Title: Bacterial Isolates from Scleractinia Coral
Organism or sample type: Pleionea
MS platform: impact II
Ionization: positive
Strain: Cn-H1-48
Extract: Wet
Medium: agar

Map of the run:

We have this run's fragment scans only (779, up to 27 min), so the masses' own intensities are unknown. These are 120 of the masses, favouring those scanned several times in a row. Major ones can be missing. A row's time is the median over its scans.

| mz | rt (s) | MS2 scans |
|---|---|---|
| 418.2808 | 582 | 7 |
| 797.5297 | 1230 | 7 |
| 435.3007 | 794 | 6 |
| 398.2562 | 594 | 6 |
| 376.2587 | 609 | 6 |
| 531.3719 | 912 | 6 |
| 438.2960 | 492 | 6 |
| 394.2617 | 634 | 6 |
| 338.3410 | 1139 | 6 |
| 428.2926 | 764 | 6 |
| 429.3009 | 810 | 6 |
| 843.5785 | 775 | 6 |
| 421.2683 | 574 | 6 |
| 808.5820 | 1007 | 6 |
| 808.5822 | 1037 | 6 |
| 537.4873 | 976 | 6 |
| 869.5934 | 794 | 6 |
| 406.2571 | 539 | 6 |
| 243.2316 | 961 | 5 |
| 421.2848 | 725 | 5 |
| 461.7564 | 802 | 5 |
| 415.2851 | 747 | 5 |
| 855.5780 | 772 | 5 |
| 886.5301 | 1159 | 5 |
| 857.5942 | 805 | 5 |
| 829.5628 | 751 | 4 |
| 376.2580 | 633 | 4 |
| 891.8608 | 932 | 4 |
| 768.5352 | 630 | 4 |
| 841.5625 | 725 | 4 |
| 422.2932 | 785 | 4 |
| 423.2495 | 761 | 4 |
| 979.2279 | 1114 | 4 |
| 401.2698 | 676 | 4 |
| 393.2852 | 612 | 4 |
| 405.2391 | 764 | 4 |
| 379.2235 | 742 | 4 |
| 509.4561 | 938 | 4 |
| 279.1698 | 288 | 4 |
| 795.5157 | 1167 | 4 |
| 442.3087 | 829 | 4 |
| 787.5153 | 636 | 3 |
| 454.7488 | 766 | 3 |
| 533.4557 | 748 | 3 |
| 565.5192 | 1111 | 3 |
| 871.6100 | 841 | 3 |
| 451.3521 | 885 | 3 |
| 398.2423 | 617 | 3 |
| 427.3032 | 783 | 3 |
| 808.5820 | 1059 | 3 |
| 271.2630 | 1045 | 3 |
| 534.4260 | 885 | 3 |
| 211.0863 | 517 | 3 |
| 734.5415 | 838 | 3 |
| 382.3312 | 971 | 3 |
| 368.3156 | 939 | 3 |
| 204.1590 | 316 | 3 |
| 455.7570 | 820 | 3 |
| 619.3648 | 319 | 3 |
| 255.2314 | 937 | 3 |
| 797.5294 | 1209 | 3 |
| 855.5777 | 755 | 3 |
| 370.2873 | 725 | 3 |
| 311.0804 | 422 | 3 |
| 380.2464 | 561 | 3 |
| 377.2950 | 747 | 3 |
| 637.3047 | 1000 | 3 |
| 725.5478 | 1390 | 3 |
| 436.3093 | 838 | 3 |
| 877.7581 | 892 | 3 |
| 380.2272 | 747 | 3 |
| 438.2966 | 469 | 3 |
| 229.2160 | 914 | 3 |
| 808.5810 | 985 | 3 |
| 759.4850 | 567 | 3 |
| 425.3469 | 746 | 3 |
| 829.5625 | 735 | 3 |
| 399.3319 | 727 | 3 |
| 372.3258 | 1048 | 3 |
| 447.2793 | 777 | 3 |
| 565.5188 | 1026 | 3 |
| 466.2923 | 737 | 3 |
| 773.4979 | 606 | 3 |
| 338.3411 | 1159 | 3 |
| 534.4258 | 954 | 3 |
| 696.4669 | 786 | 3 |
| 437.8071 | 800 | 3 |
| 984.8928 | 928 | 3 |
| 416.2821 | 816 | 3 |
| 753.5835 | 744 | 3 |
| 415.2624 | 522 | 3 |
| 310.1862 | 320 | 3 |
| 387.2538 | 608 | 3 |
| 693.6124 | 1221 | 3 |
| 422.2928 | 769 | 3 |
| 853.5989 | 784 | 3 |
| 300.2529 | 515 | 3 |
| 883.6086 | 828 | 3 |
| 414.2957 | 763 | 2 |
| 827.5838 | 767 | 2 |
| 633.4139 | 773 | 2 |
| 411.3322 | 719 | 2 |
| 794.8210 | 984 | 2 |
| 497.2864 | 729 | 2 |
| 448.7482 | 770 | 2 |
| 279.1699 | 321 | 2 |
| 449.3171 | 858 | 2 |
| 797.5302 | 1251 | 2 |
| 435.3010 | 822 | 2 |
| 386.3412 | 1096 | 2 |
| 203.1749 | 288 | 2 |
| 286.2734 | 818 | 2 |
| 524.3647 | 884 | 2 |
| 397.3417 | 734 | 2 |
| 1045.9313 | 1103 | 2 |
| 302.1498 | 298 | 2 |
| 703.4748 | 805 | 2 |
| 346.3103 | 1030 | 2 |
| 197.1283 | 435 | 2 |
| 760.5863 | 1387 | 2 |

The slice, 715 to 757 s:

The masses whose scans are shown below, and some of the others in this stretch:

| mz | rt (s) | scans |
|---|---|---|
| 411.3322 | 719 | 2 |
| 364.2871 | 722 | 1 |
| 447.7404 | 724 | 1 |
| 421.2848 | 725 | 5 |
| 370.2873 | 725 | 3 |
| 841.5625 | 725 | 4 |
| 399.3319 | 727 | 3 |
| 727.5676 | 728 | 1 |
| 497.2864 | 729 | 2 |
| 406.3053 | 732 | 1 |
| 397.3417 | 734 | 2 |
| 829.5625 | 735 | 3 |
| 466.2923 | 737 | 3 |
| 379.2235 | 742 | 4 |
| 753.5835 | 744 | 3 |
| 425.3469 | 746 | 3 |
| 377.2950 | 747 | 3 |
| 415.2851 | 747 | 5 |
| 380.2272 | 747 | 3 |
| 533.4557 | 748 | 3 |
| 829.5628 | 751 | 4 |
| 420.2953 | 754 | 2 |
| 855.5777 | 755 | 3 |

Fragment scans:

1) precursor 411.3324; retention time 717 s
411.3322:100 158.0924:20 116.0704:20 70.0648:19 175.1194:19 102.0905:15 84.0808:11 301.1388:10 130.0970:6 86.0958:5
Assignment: C22H43N4O3+; most likely C22H42N4O3 as [M+H]+. No structure assigned. Confidence 0.93.
Assigned peaks: 411.3322: C22H43N4O3+ (precursor) | 175.1194: C6H15N4O2+ | 158.0924: C6H12N3O2+ | 130.0970: C5H12N3O+ | 116.0704: C5H10NO2+ | 102.0905: C5H12NO+ | 86.0958: C5H12N+ | 84.0808: C5H10N+ | 70.0648: C4H8N+

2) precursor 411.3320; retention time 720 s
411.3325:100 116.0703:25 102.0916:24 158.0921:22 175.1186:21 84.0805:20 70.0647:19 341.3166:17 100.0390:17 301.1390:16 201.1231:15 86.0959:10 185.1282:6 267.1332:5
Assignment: C22H43N4O3+; most likely C22H42N4O3 as [M+H]+. No structure assigned. A better scan would help confirm this. Confidence 0.91.
Assigned peaks: 411.3325: C22H43N4O3+ (precursor) | 341.3166: C20H41N2O2+ loss of C2H2N2O | 201.1231: C9H17N2O3+ | 185.1282: C9H17N2O2+ | 175.1186: C6H15N4O2+ | 158.0921: C6H12N3O2+ | 116.0703: C5H10NO2+ | 102.0916: C5H12NO+ | 100.0390: C4H6NO2+ | 86.0959: C5H12N+ | 84.0805: C5H10N+ | 70.0647: C4H8N+

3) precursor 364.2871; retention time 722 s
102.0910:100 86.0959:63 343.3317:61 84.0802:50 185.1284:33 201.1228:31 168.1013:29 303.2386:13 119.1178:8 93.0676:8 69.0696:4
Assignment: Low-mass fragments fit 119.1178 C5H15N2O+, 86.0959 C5H12N+, 84.0802 C5H10N+. Possible markers: 86.0959 (leucine or isoleucine immonium), 84.0802 (lysine or pipecolate immonium). No formula scored well. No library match.

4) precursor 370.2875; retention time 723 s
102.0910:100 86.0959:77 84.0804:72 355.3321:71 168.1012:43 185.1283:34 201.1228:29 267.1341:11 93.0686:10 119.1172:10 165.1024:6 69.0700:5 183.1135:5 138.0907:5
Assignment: Low-mass fragments fit 119.1172 C5H15N2O+, 86.0959 C5H12N+, 84.0804 C5H10N+, 69.0700 C5H9+. Possible markers: 86.0959 (leucine or isoleucine immonium), 84.0804 (lysine or pipecolate immonium). No formula scored well. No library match.

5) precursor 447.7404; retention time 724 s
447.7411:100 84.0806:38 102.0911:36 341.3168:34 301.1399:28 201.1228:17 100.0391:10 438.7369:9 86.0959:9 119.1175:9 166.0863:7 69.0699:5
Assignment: Low-mass fragments fit 119.1175 C5H15N2O+, 100.0391 C4H6NO2+, 86.0959 C5H12N+, 84.0806 C5H10N+, 69.0699 C5H9+. Possible markers: 86.0959 (leucine or isoleucine immonium), 84.0806 (lysine or pipecolate immonium). No formula scored well. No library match.

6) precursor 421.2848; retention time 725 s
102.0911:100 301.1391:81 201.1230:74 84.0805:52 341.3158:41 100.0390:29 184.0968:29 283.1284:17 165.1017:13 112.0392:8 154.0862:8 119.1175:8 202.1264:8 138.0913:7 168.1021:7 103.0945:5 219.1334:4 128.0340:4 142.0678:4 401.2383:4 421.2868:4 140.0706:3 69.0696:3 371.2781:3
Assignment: Low-mass fragments fit 119.1175 C5H15N2O+, 112.0392 C5H6NO2+, 100.0390 C4H6NO2+, 84.0805 C5H10N+. Possible markers: 84.0805 (lysine or pipecolate immonium). No formula scored well. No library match.

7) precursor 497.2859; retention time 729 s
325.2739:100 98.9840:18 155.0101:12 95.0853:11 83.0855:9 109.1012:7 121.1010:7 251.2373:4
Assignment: C23H46O9P+; most likely C23H45O9P as [M+H]+. No structure assigned. Confidence 0.97. Class: Glycerophospholipids.
Assigned peaks: 325.2739: C20H37O3+ | 155.0101: C3H8O5P+ | 121.1010: C9H13+ | 109.1012: C8H13+ | 98.9840: H4O4P+ | 95.0853: C7H11+ | 83.0855: C6H11+

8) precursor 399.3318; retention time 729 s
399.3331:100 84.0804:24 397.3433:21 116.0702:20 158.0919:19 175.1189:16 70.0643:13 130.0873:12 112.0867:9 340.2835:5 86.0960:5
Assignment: Tentatively CCCCCCCCCCCCCCCC(=O)NC(CCN=C(N)N)C(=O)O or a related isomer (C21H42N4O3, [M+H]+). Confidence 0.50.
Assigned peaks: 399.3331: C21H43N4O3+ (precursor) | 340.2835: C20H38NO3+ loss of CH5N3 | 175.1189: C6H15N4O2+ | 158.0919: C6H12N3O2+ | 116.0702: C5H10NO2+ | 112.0867: C5H10N3+ | 86.0960: C5H12N+ | 84.0804: C5H10N+ | 70.0643: C4H8N+

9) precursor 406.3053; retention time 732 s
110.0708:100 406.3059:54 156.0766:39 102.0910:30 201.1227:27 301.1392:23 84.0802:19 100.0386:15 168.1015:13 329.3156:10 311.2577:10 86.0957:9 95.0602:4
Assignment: C23H40N3O3+; most likely C23H39N3O3 as [M+H]+. No structure assigned. Confidence 0.97.
Structure candidates for C23H39N3O3 [M+H]+, most likely first: CCCCCCC=CCCCCCCCCC(=O)NC(Cc1ncc[nH]1)C(=O)O, p=0.17 | other, p=0.83
Assigned peaks: 406.3059: C23H40N3O3+ (precursor) | 311.2577: C19H35O3+ loss of C4H5N3 | 201.1227: C9H17N2O3+ | 168.1015: C9H14NO2+ | 156.0766: C6H10N3O2+ | 110.0708: C5H8N3+ | 102.0910: C5H12NO+ | 100.0386: C4H6NO2+ | 95.0602: C5H7N2+ | 86.0957: C5H12N+ | 84.0802: C5H10N+

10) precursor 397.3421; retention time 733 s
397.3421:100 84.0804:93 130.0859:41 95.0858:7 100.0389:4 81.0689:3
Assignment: Probably FA 17:1 amide of lysine, C23H44N2O3, as [M+H]+. Confidence 0.77.
Assigned peaks: 397.3421: C23H45N2O3+ (precursor) | 130.0859: C6H12NO2+ | 100.0389: C4H6NO2+ | 95.0858: C7H11+ | 84.0804: C5H10N+

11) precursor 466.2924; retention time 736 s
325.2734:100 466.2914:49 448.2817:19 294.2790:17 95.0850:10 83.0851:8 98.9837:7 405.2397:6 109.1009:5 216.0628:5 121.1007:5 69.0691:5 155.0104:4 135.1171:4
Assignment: Level 3: LPE 17:1 | C22H44NO7P | [M+H]+. The chain is known only by its carbons and double bonds.
Assigned peaks: 466.2914: C22H45NO7P+ (precursor) | 448.2817: C22H43NO6P+ loss of H2O | 405.2397: C20H38O6P+ loss of C2H7NO | 325.2734: C20H37O3+ | 294.2790: C19H36NO+ | 216.0628: C5H15NO6P+ | 155.0104: C3H8O5P+ | 135.1171: C10H15+ | 121.1007: C9H13+ | 109.1009: C8H13+ | 98.9837: H4O4P+ | 95.0850: C7H11+ | 83.0851: C6H11+ | 69.0691: C5H9+

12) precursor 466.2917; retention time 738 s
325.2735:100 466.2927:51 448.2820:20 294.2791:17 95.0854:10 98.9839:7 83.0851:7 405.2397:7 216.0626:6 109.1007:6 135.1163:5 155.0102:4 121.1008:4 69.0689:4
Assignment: [M+H]+ of LPE 17:1, C22H44NO7P (rule-based lipid annotation).
Assigned peaks: 466.2927: C22H45NO7P+ (precursor) | 448.2820: C22H43NO6P+ loss of H2O | 405.2397: C20H38O6P+ loss of C2H7NO | 325.2735: C20H37O3+ | 294.2791: C19H36NO+ | 216.0626: C5H15NO6P+ | 155.0102: C3H8O5P+ | 135.1163: C10H15+ | 121.1008: C9H13+ | 109.1007: C8H13+ | 98.9839: H4O4P+ | 95.0854: C7H11+ | 83.0851: C6H11+ | 69.0689: C5H9+

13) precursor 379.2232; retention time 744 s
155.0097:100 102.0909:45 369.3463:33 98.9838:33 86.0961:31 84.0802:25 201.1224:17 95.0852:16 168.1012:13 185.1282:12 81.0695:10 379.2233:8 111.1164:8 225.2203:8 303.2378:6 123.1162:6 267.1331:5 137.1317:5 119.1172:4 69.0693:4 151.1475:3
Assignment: Low-mass fragments fit 137.1317 C10H17+, 123.1162 C9H15+, 111.1164 C8H15+, 95.0852 C7H11+, 86.0961 C5H12N+, 84.0802 C5H10N+, 81.0695 C6H9+. Possible markers: 86.0961 (leucine or isoleucine immonium), 84.0802 (lysine or pipecolate immonium). No formula scored well. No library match.

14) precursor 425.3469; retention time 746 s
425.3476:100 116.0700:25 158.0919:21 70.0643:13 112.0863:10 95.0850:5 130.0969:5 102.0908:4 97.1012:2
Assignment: C23H45N4O3+; most likely C23H44N4O3 as [M+H]+. No structure assigned. Confidence 0.88.
Assigned peaks: 425.3476: C23H45N4O3+ (precursor) | 158.0919: C6H12N3O2+ | 130.0969: C5H12N3O+ | 116.0700: C5H10NO2+ | 112.0863: C5H10N3+ | 102.0908: C5H12NO+ | 97.1012: C7H13+ | 95.0850: C7H11+ | 70.0643: C4H8N+

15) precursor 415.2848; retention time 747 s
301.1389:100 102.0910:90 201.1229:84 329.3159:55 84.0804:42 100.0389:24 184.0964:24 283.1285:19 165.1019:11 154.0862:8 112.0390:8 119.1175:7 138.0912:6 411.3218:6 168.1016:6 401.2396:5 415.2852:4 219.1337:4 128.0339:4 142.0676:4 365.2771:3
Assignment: Low-mass fragments fit 119.1175 C5H15N2O+, 112.0390 C5H6NO2+, 100.0389 C4H6NO2+, 84.0804 C5H10N+. Possible markers: 84.0804 (lysine or pipecolate immonium). No formula scored well. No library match.

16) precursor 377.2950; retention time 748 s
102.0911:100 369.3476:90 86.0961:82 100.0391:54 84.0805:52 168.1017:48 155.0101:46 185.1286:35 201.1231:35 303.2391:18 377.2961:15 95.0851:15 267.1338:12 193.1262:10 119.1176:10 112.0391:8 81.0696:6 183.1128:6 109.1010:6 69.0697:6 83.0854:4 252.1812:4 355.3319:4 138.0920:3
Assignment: Low-mass fragments fit 119.1176 C5H15N2O+, 112.0391 C5H6NO2+, 109.1010 C8H13+, 100.0391 C4H6NO2+, 95.0851 C7H11+, 86.0961 C5H12N+, 84.0805 C5H10N+, 81.0696 C6H9+, 69.0697 C5H9+. Possible markers: 86.0961 (leucine or isoleucine immonium), 84.0805 (lysine or pipecolate immonium). No formula scored well. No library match.

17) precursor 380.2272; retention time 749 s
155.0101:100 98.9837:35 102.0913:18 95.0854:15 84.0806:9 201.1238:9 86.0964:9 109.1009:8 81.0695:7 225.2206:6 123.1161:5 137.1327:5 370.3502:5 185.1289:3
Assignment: Low-mass fragments fit 137.1327 C10H17+, 123.1161 C9H15+, 109.1009 C8H13+, 95.0854 C7H11+, 86.0964 C5H12N+, 84.0806 C5H10N+, 81.0695 C6H9+. No formula scored well. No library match.

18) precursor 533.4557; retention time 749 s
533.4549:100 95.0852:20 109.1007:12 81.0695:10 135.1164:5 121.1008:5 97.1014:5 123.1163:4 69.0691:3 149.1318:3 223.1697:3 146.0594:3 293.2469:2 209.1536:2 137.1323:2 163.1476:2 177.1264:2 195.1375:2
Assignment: Best ion formula, uncertain: C34H61O4+. Confidence 0.61.
Assigned peaks: 533.4549: C34H61O4+ (precursor) | 293.2469: C19H33O2+ | 223.1697: C14H23O2+ | 209.1536: C13H21O2+ | 195.1375: C12H19O2+ | 177.1264: C12H17O+ | 163.1476: C12H19+ | 149.1318: C11H17+ | 137.1323: C10H17+ | 135.1164: C10H15+ | 123.1163: C9H15+ | 121.1008: C9H13+ | 109.1007: C8H13+ | 97.1014: C7H13+ | 95.0852: C7H11+ | 81.0695: C6H9+ | 69.0691: C5H9+

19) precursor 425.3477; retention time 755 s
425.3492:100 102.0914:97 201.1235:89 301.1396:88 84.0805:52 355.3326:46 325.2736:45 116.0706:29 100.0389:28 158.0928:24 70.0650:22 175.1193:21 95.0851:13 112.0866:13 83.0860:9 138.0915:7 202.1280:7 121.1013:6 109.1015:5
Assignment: C23H45N4O3+; most likely C23H44N4O3 as [M+H]+. No structure assigned. Confidence 0.79. Class: Carboxylic acids and derivatives. A better scan would help confirm this.
Assigned peaks: 425.3492: C23H45N4O3+ (precursor) | 355.3326: C21H43N2O2+ loss of C2H2N2O | 325.2736: C20H37O3+ | 201.1235: C9H17N2O3+ | 175.1193: C6H15N4O2+ | 158.0928: C6H12N3O2+ | 138.0915: C8H12NO+ | 121.1013: C9H13+ | 116.0706: C5H10NO2+ | 112.0866: C5H10N3+ | 109.1015: C8H13+ | 102.0914: C5H12NO+ | 100.0389: C4H6NO2+ | 95.0851: C7H11+ | 84.0805: C5H10N+ | 83.0860: C6H11+ | 70.0650: C4H8N+

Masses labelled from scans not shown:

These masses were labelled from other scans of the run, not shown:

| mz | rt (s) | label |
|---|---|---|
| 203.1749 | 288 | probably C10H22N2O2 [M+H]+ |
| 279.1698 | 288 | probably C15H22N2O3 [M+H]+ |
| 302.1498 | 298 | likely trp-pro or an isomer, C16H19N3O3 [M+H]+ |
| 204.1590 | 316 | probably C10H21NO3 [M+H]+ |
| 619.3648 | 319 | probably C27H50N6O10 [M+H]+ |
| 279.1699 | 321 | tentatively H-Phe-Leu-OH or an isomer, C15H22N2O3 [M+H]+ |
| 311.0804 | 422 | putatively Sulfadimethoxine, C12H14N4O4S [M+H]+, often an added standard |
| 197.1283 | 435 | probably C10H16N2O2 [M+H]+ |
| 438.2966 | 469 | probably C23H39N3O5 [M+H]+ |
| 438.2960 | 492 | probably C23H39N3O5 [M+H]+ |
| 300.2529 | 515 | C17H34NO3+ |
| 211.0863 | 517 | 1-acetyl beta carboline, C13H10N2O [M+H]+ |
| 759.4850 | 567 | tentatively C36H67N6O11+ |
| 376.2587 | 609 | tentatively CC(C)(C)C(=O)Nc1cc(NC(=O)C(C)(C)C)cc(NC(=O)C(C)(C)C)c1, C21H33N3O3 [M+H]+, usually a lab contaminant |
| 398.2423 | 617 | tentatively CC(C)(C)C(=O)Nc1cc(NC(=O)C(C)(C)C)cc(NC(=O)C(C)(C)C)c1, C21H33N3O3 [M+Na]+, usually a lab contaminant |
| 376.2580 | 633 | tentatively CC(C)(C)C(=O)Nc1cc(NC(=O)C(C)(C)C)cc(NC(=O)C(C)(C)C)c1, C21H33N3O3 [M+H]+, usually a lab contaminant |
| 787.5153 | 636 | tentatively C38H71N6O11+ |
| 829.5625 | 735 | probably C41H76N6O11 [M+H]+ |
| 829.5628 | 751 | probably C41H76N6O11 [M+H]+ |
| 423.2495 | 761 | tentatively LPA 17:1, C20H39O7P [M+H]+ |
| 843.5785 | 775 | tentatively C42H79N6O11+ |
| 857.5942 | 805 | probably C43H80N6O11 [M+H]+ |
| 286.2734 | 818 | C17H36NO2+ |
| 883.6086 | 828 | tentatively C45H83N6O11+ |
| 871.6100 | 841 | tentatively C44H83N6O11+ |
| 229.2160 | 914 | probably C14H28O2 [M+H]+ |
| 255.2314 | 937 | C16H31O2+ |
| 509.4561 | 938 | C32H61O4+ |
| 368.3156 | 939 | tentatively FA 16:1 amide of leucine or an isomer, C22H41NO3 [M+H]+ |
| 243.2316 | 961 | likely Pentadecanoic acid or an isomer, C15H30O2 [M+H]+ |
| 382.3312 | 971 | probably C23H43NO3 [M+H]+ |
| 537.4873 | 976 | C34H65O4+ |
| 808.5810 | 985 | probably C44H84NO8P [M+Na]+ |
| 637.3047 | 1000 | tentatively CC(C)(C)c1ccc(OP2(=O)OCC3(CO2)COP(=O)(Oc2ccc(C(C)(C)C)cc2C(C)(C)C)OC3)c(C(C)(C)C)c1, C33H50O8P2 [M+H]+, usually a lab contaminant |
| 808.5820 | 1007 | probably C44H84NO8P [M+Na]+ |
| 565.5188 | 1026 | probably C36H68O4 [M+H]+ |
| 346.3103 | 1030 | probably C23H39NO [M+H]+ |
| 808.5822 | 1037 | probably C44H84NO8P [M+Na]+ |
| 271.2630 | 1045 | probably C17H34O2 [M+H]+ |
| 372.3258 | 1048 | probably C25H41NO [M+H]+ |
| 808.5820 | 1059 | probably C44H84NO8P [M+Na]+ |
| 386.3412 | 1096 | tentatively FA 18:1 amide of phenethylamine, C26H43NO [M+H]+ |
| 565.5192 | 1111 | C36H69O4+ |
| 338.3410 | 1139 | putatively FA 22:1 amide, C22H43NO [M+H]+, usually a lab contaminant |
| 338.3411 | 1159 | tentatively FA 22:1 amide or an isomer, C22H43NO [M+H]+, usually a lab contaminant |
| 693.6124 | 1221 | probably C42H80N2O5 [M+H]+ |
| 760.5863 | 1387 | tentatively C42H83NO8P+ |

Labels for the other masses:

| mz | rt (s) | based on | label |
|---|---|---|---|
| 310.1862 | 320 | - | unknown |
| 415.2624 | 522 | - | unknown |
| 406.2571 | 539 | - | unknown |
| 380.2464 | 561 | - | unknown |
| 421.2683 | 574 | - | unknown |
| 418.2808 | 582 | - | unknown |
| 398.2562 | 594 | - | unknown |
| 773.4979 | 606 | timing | probably [2M+Na]+ of the molecule that gives 376.2587 (C21H33N3O3), usually a lab contaminant |
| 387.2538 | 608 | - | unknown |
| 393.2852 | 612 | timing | probably [M+NH4]+ of the molecule that gives 376.2587 (C21H33N3O3), usually a lab contaminant |
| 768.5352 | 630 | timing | probably [2M+NH4]+ of the molecule that gives 376.2580 (C21H33N3O3), usually a lab contaminant |
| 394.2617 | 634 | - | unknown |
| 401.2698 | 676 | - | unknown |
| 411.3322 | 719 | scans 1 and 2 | probably C22H42N4O3 [M+H]+ |
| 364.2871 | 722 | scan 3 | unknown |
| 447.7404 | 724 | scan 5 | unknown |
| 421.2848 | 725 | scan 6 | unknown |
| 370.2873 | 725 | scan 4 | unknown |
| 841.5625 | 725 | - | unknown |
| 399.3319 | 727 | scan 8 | tentatively CCCCCCCCCCCCCCCC(=O)NC(CCN=C(N)N)C(=O)O or an isomer, C21H42N4O3 [M+H]+ |
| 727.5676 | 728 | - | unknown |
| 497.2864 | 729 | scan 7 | probably C23H45O9P [M+H]+ |
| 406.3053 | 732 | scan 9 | probably C23H39N3O3 [M+H]+ |
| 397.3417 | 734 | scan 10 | likely FA 17:1 amide of lysine, C23H44N2O3 [M+H]+ |
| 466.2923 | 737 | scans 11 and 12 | LPE 17:1, C22H44NO7P [M+H]+ |
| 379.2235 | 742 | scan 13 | unknown |
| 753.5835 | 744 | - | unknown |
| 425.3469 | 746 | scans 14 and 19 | probably C23H44N4O3 [M+H]+ |
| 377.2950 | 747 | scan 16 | unknown |
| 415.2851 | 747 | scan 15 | unknown |
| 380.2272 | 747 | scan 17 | unknown |
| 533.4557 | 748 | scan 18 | tentatively C34H61O4+ |
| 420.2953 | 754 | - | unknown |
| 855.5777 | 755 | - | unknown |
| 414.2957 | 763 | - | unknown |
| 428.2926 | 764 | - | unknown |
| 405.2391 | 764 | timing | probably [M+H-H2O]+ of the molecule that gives 423.2495 (tentatively LPA 17:1) |
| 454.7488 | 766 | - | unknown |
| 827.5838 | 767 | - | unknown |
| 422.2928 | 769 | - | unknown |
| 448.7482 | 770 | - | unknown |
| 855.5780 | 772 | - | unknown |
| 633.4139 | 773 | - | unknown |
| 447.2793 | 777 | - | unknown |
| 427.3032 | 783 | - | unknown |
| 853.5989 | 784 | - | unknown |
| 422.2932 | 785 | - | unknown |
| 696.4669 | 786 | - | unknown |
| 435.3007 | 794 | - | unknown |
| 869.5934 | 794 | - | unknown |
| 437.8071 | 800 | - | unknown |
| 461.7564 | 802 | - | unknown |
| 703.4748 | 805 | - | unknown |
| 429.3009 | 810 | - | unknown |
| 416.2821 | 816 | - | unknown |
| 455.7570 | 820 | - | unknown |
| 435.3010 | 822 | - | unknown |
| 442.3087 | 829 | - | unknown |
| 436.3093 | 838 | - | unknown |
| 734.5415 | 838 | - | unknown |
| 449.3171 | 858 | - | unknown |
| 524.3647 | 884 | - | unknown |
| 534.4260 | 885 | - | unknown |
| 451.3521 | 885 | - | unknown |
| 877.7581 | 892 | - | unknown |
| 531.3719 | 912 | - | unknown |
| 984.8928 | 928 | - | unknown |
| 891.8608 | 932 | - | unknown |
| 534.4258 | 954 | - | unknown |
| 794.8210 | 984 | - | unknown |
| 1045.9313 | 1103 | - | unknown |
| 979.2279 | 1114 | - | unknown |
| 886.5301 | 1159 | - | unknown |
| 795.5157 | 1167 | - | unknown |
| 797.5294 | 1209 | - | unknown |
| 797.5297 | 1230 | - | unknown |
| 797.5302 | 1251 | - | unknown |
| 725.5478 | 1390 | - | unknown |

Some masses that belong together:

- At 609 s, 3 masses probably come from one molecule, tentatively CC(C)(C)C(=O)Nc1cc(NC(=O)C(C)(C)C)cc(NC(=O)C(C)(C)C)c1 (C21H33N3O3), usually a lab contaminant: 376.2587 [M+H]+, 393.2852 [M+NH4]+ and 773.4979 [2M+Na]+.
- At 633 s, 2 masses probably come from one molecule, tentatively CC(C)(C)C(=O)Nc1cc(NC(=O)C(C)(C)C)cc(NC(=O)C(C)(C)C)c1 (C21H33N3O3), usually a lab contaminant: 376.2580 [M+H]+ and 768.5352 [2M+NH4]+.
- At 761 s, 2 masses probably come from one molecule, tentatively LPA 17:1 (C20H39O7P): 423.2495 [M+H]+ and 405.2391 [M+H-H2O]+.